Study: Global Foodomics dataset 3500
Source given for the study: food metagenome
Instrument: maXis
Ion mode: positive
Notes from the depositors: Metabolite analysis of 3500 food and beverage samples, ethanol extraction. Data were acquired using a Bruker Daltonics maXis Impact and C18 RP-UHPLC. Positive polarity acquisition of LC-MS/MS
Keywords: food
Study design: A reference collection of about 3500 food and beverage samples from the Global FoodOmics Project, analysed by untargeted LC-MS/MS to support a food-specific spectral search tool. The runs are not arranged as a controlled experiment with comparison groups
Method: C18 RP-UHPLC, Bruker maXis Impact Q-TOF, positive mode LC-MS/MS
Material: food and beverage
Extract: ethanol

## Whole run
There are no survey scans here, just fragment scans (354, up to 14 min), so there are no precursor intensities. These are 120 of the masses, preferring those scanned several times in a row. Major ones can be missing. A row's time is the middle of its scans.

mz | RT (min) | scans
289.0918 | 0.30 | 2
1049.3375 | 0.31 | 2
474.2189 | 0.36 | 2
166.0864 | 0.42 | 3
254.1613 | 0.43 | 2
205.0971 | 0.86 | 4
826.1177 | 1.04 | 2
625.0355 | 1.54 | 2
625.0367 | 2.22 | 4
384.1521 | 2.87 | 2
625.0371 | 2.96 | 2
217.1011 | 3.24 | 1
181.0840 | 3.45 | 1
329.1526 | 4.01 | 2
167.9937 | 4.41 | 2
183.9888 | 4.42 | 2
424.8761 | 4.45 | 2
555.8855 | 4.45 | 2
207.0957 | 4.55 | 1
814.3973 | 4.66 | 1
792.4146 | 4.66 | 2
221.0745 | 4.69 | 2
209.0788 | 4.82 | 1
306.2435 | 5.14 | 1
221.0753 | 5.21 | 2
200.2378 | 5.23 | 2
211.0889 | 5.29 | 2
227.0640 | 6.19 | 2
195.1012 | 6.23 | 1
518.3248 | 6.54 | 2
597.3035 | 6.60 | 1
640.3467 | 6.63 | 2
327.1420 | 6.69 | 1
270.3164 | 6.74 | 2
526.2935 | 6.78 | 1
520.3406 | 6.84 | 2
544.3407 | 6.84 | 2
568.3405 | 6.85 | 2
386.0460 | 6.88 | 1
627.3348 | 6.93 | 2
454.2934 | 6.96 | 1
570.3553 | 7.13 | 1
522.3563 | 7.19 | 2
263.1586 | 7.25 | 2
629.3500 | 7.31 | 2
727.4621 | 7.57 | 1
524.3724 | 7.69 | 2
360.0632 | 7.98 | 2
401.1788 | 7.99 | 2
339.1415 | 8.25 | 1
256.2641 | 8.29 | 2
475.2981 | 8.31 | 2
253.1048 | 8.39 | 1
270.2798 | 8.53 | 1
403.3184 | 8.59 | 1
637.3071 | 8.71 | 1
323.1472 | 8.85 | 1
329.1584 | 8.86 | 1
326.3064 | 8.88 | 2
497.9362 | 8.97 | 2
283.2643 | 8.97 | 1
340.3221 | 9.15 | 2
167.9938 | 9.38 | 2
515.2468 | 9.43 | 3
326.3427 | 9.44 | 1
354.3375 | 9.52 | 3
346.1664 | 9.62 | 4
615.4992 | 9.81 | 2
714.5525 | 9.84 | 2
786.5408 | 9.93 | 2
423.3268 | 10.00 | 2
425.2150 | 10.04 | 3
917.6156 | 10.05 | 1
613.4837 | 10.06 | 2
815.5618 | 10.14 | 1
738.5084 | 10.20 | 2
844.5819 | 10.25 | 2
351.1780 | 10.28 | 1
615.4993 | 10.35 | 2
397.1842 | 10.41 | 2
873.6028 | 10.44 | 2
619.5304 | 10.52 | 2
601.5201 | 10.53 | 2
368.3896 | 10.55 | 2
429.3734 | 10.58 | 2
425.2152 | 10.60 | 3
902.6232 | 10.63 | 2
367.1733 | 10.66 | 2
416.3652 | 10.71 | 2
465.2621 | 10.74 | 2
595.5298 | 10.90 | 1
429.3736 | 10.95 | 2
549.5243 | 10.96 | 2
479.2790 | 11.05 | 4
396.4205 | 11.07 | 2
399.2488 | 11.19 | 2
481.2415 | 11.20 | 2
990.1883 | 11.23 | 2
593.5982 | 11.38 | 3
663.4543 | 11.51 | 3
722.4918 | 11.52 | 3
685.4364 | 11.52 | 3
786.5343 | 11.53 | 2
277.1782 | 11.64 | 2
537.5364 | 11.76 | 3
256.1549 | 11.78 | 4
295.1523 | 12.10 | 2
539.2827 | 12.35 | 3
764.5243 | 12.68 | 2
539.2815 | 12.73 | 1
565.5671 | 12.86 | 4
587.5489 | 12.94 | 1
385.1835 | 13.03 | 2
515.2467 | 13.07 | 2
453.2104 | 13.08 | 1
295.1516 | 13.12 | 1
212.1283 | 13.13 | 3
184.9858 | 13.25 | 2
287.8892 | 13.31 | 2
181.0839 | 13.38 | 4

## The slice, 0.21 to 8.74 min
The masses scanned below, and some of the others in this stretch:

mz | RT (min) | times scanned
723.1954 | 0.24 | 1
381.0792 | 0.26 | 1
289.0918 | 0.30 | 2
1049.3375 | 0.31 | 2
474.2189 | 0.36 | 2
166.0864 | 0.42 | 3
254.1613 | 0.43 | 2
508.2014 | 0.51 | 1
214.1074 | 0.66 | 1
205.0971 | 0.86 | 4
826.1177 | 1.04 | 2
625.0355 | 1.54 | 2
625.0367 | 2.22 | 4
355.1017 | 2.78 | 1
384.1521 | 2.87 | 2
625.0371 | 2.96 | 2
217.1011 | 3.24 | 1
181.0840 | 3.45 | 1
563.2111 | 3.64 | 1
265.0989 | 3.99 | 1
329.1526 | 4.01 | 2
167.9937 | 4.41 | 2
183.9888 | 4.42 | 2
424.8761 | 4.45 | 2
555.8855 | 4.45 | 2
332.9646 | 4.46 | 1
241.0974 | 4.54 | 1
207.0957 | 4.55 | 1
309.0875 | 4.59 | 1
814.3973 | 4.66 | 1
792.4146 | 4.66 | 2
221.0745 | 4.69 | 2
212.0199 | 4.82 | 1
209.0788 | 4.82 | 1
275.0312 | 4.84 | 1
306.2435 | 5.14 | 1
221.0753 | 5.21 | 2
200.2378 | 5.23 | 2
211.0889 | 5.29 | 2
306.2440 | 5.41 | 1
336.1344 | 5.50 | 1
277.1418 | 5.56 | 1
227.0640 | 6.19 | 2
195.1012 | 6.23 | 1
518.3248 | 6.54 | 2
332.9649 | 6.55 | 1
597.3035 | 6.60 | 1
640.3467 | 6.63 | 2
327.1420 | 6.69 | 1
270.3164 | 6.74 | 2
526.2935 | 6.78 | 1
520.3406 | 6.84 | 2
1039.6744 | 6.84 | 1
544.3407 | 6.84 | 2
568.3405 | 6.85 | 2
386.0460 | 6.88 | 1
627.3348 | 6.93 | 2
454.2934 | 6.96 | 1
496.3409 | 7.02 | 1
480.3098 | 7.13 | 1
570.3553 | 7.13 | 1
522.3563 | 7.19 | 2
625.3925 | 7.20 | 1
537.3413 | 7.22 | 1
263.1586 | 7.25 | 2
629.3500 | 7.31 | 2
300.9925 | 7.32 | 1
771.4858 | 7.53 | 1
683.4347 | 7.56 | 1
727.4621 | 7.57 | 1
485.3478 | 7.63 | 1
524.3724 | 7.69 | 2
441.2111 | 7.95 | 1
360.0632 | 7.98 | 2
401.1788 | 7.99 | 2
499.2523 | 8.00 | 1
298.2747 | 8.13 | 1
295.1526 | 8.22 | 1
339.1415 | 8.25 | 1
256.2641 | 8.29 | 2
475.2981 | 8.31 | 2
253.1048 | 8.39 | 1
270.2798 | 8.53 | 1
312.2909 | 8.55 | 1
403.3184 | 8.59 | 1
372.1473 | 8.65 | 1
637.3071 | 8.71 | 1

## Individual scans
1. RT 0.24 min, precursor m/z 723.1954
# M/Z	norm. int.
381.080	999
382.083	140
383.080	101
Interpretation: Ion formula probably C27H40NaO21+. This ion alone may not settle the call. Confidence 0.63.
Peak assignments:
m/z 383.080 C11H20NaO13+
m/z 381.080 C15H18NaO10+

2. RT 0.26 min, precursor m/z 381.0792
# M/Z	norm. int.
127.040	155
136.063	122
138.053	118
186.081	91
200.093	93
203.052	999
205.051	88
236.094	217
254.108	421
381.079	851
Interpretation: The ion is C15H18NaO10+. This scan alone may not settle the call.

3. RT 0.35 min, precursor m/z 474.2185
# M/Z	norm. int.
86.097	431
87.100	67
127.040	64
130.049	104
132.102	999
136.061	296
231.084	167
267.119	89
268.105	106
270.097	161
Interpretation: Fragments with one fitting formula: 132.102 C6H14NO2+, 86.097 C5H12N+. Commonly read as 86.097 (leucine or isoleucine immonium), though other structures fit.

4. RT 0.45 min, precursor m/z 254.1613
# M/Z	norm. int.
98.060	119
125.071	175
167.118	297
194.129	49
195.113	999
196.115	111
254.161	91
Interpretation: Tentatively Verpacamide A, NC(N)=NCCCC1NC(=O)C2CCCN2C1=O or a related isomer (C11H19N5O2, [M+H]+). Confidence 0.68. Likely class: Carboxylic acids and derivatives.
Peak assignments:
m/z 254.161 precursor
m/z 195.113 C10H15N2O2+ (CH5N3 lost)
m/z 194.129 C10H16N3O+ (CH4N2O lost)
m/z 167.118 C9H15N2O+ (C2H5N3O lost)
m/z 125.071 C6H9N2O+ (C5H11N3O lost)
m/z 98.060 C5H8NO+ (C6H12N4O lost)

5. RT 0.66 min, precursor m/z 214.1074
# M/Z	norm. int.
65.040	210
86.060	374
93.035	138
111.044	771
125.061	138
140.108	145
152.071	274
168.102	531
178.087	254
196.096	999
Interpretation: Likely formula C10H15NO4 ([M+H]+, ion C10H16NO4+). Confidence 0.95.
Peak assignments:
m/z 178.087 C10H12NO2+ (2 H2O lost)
m/z 168.102 C9H14NO2+ (CH2O2 lost)
m/z 152.071 C8H10NO2+ (C2H6O2 lost)
m/z 140.108 C8H14NO+ (C2H2O3 lost)
m/z 111.044 C6H7O2+ (C4H9NO2 lost)
m/z 93.035 C6H5O+ (C4H11NO3 lost)
m/z 86.060 C4H8NO+ (C6H8O3 lost)
Possible structures for C10H15NO4 [M+H]+ (probability):
2,5-dihydroxy-5-methyl-3-morpholin-4-ylcyclopent-2-en-1-one, CC1(O)CC(N2CCOCC2)=C(O)C1=O: 43%
not listed: 57%

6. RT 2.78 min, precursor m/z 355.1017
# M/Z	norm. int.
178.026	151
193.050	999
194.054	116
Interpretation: Tentatively Scopolin, COc1cc2ccc(=O)oc2cc1OC1OC(CO)C(O)C(O)C1O or a related isomer (C16H18O9, [M+H]+). Confidence 0.63. Likely class: Coumarins and derivatives.
Peak assignments:
m/z 193.050 C10H9O4+ (C6H10O5 lost)
m/z 178.026 C9H6O4+•

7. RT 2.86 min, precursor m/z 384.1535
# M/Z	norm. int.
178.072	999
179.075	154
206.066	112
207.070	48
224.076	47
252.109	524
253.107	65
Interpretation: Ranked ion formulas (unconfirmed): C18H21F3N3O3+ 0.73. The first would be C18H20F3N3O3 as [M+H]+.

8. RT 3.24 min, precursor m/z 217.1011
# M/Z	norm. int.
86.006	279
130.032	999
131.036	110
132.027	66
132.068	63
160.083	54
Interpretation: [M+H]+ of C9H16N2O2S; best candidate, uncertain: dimorpholin-4-ylmethanethione, S=C(N1CCOCC1)N1CCOCC1. Confidence 0.64. Likely class: Oxazinanes.
Peak assignments:
m/z 130.032 C5H8NOS+ (C4H9NO lost)
m/z 86.006 C3H4NS+ (C6H13NO2 lost)
Possible structures for C9H16N2O2S [M+H]+ (probability):
dimorpholin-4-ylmethanethione, S=C(N1CCOCC1)N1CCOCC1: 64%
not listed: 36%

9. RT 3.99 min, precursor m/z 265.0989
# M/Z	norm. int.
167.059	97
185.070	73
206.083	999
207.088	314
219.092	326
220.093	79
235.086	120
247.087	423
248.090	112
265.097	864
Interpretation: The ion is C16H13N2O2+.

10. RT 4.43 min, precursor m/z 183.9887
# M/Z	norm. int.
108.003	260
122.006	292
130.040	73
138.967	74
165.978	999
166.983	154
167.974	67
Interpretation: [M+H]+ of C7H5NOS2; best candidate, uncertain: 2-hydroxysulfanyl-1,3-benzothiazole, OSc1nc2ccccc2s1. Confidence 0.60.
Peak assignments:
m/z 165.978 C7H4NS2+ (H2O lost)
m/z 122.006 C6H4NS+ (CH2OS lost)
m/z 108.003 C6H4S+•
Possible structures for C7H5NOS2 [M+H]+ (probability):
2-hydroxysulfanyl-1,3-benzothiazole, OSc1nc2ccccc2s1: 60%
not listed: 40%

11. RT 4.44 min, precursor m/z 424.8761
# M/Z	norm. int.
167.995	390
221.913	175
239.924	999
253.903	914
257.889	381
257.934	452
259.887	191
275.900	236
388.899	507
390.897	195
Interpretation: Reads as inorganic or metal-containing ion. Confidence 0.80.

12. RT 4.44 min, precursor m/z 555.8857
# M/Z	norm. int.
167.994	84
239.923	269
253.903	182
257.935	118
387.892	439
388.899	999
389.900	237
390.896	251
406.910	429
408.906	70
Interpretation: Reads as inorganic or metal-containing ion. Confidence 0.80.

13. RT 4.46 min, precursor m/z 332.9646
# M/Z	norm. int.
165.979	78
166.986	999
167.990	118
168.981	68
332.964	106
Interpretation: Reads as inorganic or metal-containing ion. This scan alone may not settle the call. Confidence 0.78.

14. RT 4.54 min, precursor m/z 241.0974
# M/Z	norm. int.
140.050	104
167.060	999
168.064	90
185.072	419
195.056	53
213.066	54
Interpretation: [M+H]+ of C14H12N2O2; best candidate, uncertain: CCOC(=O)c1cc2c(cn1)[nH]c1ccccc12. Confidence 0.70. Likely class: Indoles and derivatives.
Peak assignments:
m/z 213.066 C12H9N2O2+ (C2H4 lost)
m/z 195.056 C12H7N2O+ (C2H6O lost)
m/z 185.072 C11H9N2O+ (C3H4O lost)
m/z 167.060 C11H7N2+ (C3H6O2 lost)
m/z 140.050 C10H6N+ (C4H7NO2 lost)
Possible structures for C14H12N2O2 [M+H]+ (probability):
CCOC(=O)c1cc2c(cn1)[nH]c1ccccc12: 70%
1-Ethoxycarbonyl-beta-carboline, CCOC(=O)c1nccc2c1[nH]c1ccccc12: 14%
not listed: 16%

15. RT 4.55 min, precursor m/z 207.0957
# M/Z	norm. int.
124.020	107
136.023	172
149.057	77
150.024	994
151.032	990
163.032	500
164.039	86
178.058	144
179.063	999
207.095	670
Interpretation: Ion formula probably C11H15N2S+. This scan alone may not settle the call.

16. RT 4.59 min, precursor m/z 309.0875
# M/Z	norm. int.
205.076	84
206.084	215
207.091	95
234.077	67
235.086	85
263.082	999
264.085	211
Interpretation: Likely Flazin, O=C(O)c1cc2c([nH]c3ccccc32)c(-c2ccc(CO)o2)n1 (C17H12N2O4, [M+H]+). Confidence 0.81.
Peak assignments:
m/z 263.082 C16H11N2O2+ (CH2O2 lost)
m/z 206.084 C14H10N2+•
m/z 205.076 C14H9N2+ (C3H4O4 lost)
Possible structures for C17H12N2O4 [M+H]+ (probability):
Flazin, O=C(O)c1cc2c([nH]c3ccccc32)c(-c2ccc(CO)o2)n1: 81%
not listed: 19%

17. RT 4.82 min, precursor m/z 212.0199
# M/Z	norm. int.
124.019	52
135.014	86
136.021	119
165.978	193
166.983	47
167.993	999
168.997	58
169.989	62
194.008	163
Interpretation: Likely formula C9H9NOS2 ([M+H]+, ion C9H10NOS2+). This spectrum alone may not be enough to confirm it. Confidence 0.70.
Peak assignments:
m/z 167.993 C7H6NS2+ (C2H4O lost)
m/z 165.978 C7H4NS2+ (C2H6O lost)
m/z 136.021 C7H6NS+ (C2H4OS lost)
Possible structures for C9H9NOS2 [M+H]+ (probability):
2-(1,3-benzothiazol-2-ylsulfanyl)ethanol, OCCSc1nc2ccccc2s1: 51%
not listed: 49%

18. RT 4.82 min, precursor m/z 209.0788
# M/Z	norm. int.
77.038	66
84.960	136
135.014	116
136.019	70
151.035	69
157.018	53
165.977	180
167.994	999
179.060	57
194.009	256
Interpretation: Fragments with one fitting formula: 77.038 C6H5+.

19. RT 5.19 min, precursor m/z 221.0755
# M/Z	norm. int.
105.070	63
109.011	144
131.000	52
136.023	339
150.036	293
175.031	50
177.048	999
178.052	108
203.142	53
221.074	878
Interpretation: Ion formula probably C11H13N2OS+. This scan alone may not settle the call. Confidence 0.60.
Peak assignments:
m/z 221.074 precursor
m/z 177.048 C9H9N2S+ (C2H4O lost)
m/z 136.023 C7H6NS+ (C4H7NO lost)
m/z 109.011 C6H5S+ (C5H8N2O lost)
m/z 105.070 C8H9+ (C3H4N2OS lost)
Possible structures for C11H12N2OS [M+H]+ (probability):
2-(4-Morpholinyl)benzothiazole, c1ccc2sc(N3CCOCC3)nc2c1: 45%
not listed: 55%

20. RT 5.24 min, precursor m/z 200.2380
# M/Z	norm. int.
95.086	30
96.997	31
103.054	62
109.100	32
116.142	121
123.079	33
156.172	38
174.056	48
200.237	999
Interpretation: The ion is C13H30N+. This scan alone may not settle the call.

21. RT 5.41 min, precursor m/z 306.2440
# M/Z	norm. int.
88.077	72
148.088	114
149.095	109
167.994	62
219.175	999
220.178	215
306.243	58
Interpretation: Fragments with one fitting formula: 88.077 C4H10NO+. Ranked ion formulas (unconfirmed): C19H32NO2+ 0.38.

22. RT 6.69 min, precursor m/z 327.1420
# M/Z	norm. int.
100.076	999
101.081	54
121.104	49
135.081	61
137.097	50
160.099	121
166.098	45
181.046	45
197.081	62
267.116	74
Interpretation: Fragments with one fitting formula: 137.097 C9H13O+, 135.081 C9H11O+, 100.076 C5H10NO+.

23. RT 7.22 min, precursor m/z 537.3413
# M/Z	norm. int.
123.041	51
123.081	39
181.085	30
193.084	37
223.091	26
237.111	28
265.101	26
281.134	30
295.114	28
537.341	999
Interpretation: Ion formula probably C28H50NaO8+. This ion alone may not settle the call.

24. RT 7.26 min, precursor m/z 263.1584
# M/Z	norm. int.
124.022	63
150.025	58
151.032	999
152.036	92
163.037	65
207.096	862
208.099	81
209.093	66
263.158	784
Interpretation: [M+H]+ of C15H22N2S; best candidate, uncertain: N,N-dibutyl-1,3-benzothiazol-2-amine, CCCCN(CCCC)c1nc2ccccc2s1. Confidence 0.52. Likely class: Benzothiazoles.
Peak assignments:
m/z 263.158 precursor
m/z 207.096 C11H15N2S+ (C4H8 lost)
m/z 151.032 C7H7N2S+ (C8H16 lost)
m/z 124.022 C6H6NS+ (C9H17N lost)
Possible structures for C15H22N2S [M+H]+ (probability):
N,N-dibutyl-1,3-benzothiazol-2-amine, CCCCN(CCCC)c1nc2ccccc2s1: 52%
N,N-bis(2-methylpropyl)-1,3-benzothiazol-2-amine, CC(C)CN(CC(C)C)c1nc2ccccc2s1: 4%
not listed: 44%

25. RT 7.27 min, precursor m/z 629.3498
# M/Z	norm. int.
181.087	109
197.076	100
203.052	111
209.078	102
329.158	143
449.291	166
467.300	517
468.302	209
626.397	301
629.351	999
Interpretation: Ion formula probably C30H54NaO12+. This scan alone may not settle the call. Confidence 0.68.
Peak assignments:
m/z 629.351 precursor
m/z 467.300 C24H44NaO7+ (C6H10O5 lost)
m/z 329.158 C14H26NaO7+
m/z 181.087 C10H13O3+
Possible structures for C30H54O12 [M+Na]+ (probability):
CCCCCCCCC=CCCCCCCCC(=O)OCC1OC(CO)(OC2OC(CO)C(O)C(O)C2O)C(O)C1O: 5%
CCCCCCCCC=CCCCCCCCC(=O)OCC1OC(OC2(CO)OC(CO)C(O)C2O)C(O)C(O)C1O: 5%
CCCCCCCCC=CCCCCCCCC(=O)OCC1(OC2OC(CO)C(O)C(O)C2O)OC(CO)C(O)C1O: 4%
CCCCCCCCC=CCCCCCCCC(=O)OCC1OC(OC2OC(CO)C(O)C(O)C2O)C(O)C(O)C1O: 3%
not listed: 83%

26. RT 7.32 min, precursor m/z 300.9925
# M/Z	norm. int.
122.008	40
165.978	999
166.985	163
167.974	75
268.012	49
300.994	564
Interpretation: Ranked ion formulas (unconfirmed): C10H6FN2O6S+ 0.65. The first would be C10H5FN2O6S as [M+H]+.

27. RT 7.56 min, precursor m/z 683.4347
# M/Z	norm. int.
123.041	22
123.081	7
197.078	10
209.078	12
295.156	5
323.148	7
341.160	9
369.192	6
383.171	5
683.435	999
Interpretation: Ion formula probably C35H64NaO11+. This ion alone may not settle the call. Confidence 0.73.
Peak assignments:
m/z 683.435 precursor
m/z 369.192 C19H29O7+
m/z 341.160 C17H25O7+
m/z 323.148 C15H24NaO6+
m/z 295.156 C16H23O5+
m/z 197.078 C8H14NaO4+

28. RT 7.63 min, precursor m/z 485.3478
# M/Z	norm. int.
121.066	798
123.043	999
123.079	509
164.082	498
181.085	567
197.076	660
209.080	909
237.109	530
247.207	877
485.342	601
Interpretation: Fragments with one fitting formula: 164.082 C8H10N3O+, 121.066 C8H9O+.

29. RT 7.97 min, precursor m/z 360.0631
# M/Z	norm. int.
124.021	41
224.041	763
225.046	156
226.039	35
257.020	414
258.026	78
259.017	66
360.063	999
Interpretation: Ion formula probably C20H14N3S2+. Confidence 0.58.
Peak assignments:
m/z 360.063 precursor
m/z 257.020 C13H9N2S2+ (C7H5N lost)
m/z 224.041 C13H8N2S+•
m/z 124.021 C6H6NS+

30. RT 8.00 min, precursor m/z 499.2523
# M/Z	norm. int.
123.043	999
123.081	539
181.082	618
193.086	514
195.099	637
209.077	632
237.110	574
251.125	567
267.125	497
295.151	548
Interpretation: No confident match or formula.

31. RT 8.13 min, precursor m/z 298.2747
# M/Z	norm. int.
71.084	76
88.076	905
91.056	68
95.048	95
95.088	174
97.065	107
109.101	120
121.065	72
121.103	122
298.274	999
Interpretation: Likely formula C18H35NO2 ([M+H]+, ion C18H36NO2+). Confidence 0.80.
Peak assignments:
m/z 298.274 precursor
m/z 121.065 C8H9O+
m/z 109.101 C8H13+ (C10H23NO2 lost)
m/z 97.065 C6H9O+
m/z 88.076 C4H10NO+

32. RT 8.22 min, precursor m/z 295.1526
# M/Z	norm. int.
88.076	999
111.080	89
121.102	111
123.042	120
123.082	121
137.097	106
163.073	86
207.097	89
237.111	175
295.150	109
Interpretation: Fragments with one fitting formula: 121.102 C9H13+, 111.080 C7H11O+, 88.076 C4H10NO+.

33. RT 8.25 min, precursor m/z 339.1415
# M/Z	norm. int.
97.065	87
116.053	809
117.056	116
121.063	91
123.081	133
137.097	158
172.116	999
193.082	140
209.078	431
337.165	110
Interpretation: Ion formula probably C15H24NaO7+. This spectrum alone may not be enough to confirm it. Much of the strong signal is not assigned to this ion.

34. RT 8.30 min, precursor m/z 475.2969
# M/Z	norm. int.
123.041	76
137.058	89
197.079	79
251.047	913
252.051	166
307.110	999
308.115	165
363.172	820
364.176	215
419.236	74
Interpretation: Likely formula C28H43O4P ([M+H]+, ion C28H44O4P+). Confidence 0.87. Likely class: Organic phosphoric acids and derivatives.
Peak assignments:
m/z 419.236 C24H36O4P+ (C4H8 lost)
m/z 363.172 C20H28O4P+ (C8H16 lost)
m/z 307.110 C16H20O4P+ (C12H24 lost)
m/z 251.047 C12H12O4P+

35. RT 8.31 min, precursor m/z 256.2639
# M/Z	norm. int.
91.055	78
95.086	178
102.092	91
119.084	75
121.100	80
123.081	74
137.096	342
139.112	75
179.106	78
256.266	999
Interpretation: Ranked ion formulas (unconfirmed): C16H34NO+ 0.64. The first would be C16H33NO as [M+H]+. If C16H34NO+: fragment formulas: 139.112 C9H15O+, 102.092 C5H12NO+, 95.086 C7H11+.

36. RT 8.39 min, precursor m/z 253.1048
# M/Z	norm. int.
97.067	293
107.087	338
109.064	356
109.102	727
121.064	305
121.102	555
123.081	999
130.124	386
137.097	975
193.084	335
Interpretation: Ion formula probably C11H18NaO5+. This spectrum alone may not be enough to confirm it. Confidence 0.60.
Peak assignments:
m/z 193.084 C9H14NaO3+ (C2H4O2 lost)
m/z 137.097 C9H13O+ (C2H5NaO4 lost)
m/z 121.102 C9H13+ (C2H5NaO5 lost)
m/z 121.064 C6H10NaO+ (C5H8O4 lost)
m/z 109.102 C8H13+ (C3H5NaO5 lost)
m/z 107.087 C8H11+ (C3H7NaO5 lost)

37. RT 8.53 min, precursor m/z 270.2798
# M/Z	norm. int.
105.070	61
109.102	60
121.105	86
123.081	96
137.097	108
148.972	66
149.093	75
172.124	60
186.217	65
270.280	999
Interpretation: The ion is C17H36NO+. This scan alone may not settle the call.

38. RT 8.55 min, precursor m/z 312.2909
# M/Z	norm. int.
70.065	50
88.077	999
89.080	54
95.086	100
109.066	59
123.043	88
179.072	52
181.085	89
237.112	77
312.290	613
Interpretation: Likely formula C19H37NO2 ([M+H]+, ion C19H38NO2+). This scan alone may not settle the call. Confidence 0.81.
Peak assignments:
m/z 312.290 precursor
m/z 109.066 C7H9O+
m/z 95.086 C7H11+
m/z 88.077 C4H10NO+
m/z 70.065 C4H8N+

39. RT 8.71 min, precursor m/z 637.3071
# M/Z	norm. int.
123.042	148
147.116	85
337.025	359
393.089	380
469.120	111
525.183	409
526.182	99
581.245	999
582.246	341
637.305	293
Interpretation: Ion formula probably C33H51O8P2+. Confidence 0.58.
Peak assignments:
m/z 637.305 precursor
m/z 581.245 C29H43O8P2+ (C4H8 lost)
m/z 525.183 C25H35O8P2+ (C8H16 lost)
m/z 469.120 C21H27O8P2+ (C12H24 lost)
m/z 393.089 C15H23O8P2+
m/z 337.025 C11H15O8P2+
Possible structures for C33H50O8P2 [M+H]+ (probability):
CC(C)(C)c1ccc(OP2(=O)OCC3(CO2)COP(=O)(Oc2ccc(C(C)(C)C)cc2C(C)(C)C)OC3)c(C(C)(C)C)c1: 47%
not listed: 53%

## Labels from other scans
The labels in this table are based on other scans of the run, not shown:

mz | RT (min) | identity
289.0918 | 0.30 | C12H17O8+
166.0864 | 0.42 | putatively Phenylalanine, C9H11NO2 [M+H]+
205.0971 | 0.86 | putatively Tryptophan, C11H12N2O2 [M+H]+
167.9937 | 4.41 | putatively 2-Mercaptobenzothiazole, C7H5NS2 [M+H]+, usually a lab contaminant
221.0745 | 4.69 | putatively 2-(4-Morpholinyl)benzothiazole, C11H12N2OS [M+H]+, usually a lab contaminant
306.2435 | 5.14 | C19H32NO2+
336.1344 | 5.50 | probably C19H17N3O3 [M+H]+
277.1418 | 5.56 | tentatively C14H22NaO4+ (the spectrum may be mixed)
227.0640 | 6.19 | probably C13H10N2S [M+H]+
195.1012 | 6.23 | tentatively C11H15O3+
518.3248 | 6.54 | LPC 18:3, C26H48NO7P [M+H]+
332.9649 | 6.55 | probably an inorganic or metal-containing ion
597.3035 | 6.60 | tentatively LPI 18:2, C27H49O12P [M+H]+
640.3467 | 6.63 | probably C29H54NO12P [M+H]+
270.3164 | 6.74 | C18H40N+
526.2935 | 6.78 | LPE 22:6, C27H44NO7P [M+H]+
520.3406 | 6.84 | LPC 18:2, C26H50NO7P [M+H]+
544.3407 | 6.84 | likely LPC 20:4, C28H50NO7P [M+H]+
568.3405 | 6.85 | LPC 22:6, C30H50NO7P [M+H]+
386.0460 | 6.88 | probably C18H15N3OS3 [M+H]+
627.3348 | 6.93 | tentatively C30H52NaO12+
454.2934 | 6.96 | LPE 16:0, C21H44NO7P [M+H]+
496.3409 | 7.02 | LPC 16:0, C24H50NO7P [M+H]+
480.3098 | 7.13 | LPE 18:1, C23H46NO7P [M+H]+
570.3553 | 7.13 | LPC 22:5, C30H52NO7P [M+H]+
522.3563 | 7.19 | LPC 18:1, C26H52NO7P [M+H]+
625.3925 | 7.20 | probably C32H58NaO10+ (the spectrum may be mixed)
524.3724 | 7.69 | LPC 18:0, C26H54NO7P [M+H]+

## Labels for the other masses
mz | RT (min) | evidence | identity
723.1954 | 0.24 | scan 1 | tentatively C27H40NaO21+
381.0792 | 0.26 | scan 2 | probably C15H18NaO10+
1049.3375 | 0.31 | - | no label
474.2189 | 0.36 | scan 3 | no label
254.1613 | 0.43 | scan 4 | tentatively Verpacamide A or an isomer, C11H19N5O2 [M+H]+
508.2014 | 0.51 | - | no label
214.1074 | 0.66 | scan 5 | probably C10H15NO4 [M+H]+
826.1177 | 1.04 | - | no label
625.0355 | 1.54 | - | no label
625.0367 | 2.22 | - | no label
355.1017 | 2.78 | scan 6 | tentatively Scopolin or an isomer, C16H18O9 [M+H]+
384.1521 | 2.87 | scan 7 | no label
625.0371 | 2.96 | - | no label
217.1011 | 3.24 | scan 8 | tentatively dimorpholin-4-ylmethanethione, C9H16N2O2S [M+H]+
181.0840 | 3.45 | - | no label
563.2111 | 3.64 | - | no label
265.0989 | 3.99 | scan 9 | probably C16H13N2O2+
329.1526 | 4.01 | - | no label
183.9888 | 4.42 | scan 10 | tentatively 2-hydroxysulfanyl-1,3-benzothiazole, C7H5NOS2 [M+H]+, usually a lab contaminant
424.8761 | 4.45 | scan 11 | probably an inorganic or metal-containing ion
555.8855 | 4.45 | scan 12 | probably an inorganic or metal-containing ion
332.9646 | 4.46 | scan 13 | probably an inorganic or metal-containing ion
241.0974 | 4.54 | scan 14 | tentatively CCOC(=O)c1cc2c(cn1)[nH]c1ccccc12, C14H12N2O2 [M+H]+
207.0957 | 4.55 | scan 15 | tentatively C11H15N2S+
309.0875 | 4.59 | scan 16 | likely Flazin, C17H12N2O4 [M+H]+
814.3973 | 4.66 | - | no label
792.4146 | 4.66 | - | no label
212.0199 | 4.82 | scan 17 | probably C9H9NOS2 [M+H]+
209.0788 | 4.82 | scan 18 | no label
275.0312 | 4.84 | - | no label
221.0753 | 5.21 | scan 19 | tentatively C11H13N2OS+
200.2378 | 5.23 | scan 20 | probably C13H30N+
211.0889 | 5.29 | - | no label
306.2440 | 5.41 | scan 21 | no label
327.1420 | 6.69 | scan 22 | no label
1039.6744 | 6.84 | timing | probably [2M+H]+ of the molecule that gives 520.3406 (LPC 18:2)
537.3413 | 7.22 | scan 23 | tentatively C28H50NaO8+
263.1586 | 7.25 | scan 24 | tentatively N,N-dibutyl-1,3-benzothiazol-2-amine, C15H22N2S [M+H]+, usually a lab contaminant
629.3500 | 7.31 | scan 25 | tentatively C30H54NaO12+
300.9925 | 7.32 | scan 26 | no label
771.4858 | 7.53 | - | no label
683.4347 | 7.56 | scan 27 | tentatively C35H64NaO11+
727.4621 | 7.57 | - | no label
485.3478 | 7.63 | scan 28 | no label
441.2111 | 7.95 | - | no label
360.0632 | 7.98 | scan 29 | tentatively C20H14N3S2+
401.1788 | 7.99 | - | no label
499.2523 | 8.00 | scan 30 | no label
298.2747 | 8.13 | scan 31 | probably C18H35NO2 [M+H]+
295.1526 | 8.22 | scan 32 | no label
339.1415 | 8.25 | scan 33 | tentatively C15H24NaO7+ (the spectrum may be mixed)
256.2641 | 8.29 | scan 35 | no label
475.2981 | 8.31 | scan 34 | probably C28H43O4P [M+H]+
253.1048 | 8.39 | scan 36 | tentatively C11H18NaO5+
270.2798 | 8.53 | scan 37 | probably C17H36NO+
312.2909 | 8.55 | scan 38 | probably C19H37NO2 [M+H]+
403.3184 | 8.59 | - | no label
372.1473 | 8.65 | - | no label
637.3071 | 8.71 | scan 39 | tentatively C33H51O8P2+

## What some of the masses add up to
- At 6.84 min, 2 masses probably come from one molecule, LPC 18:2 (C26H50NO7P): 520.3406 [M+H]+ and 1039.6744 [2M+H]+.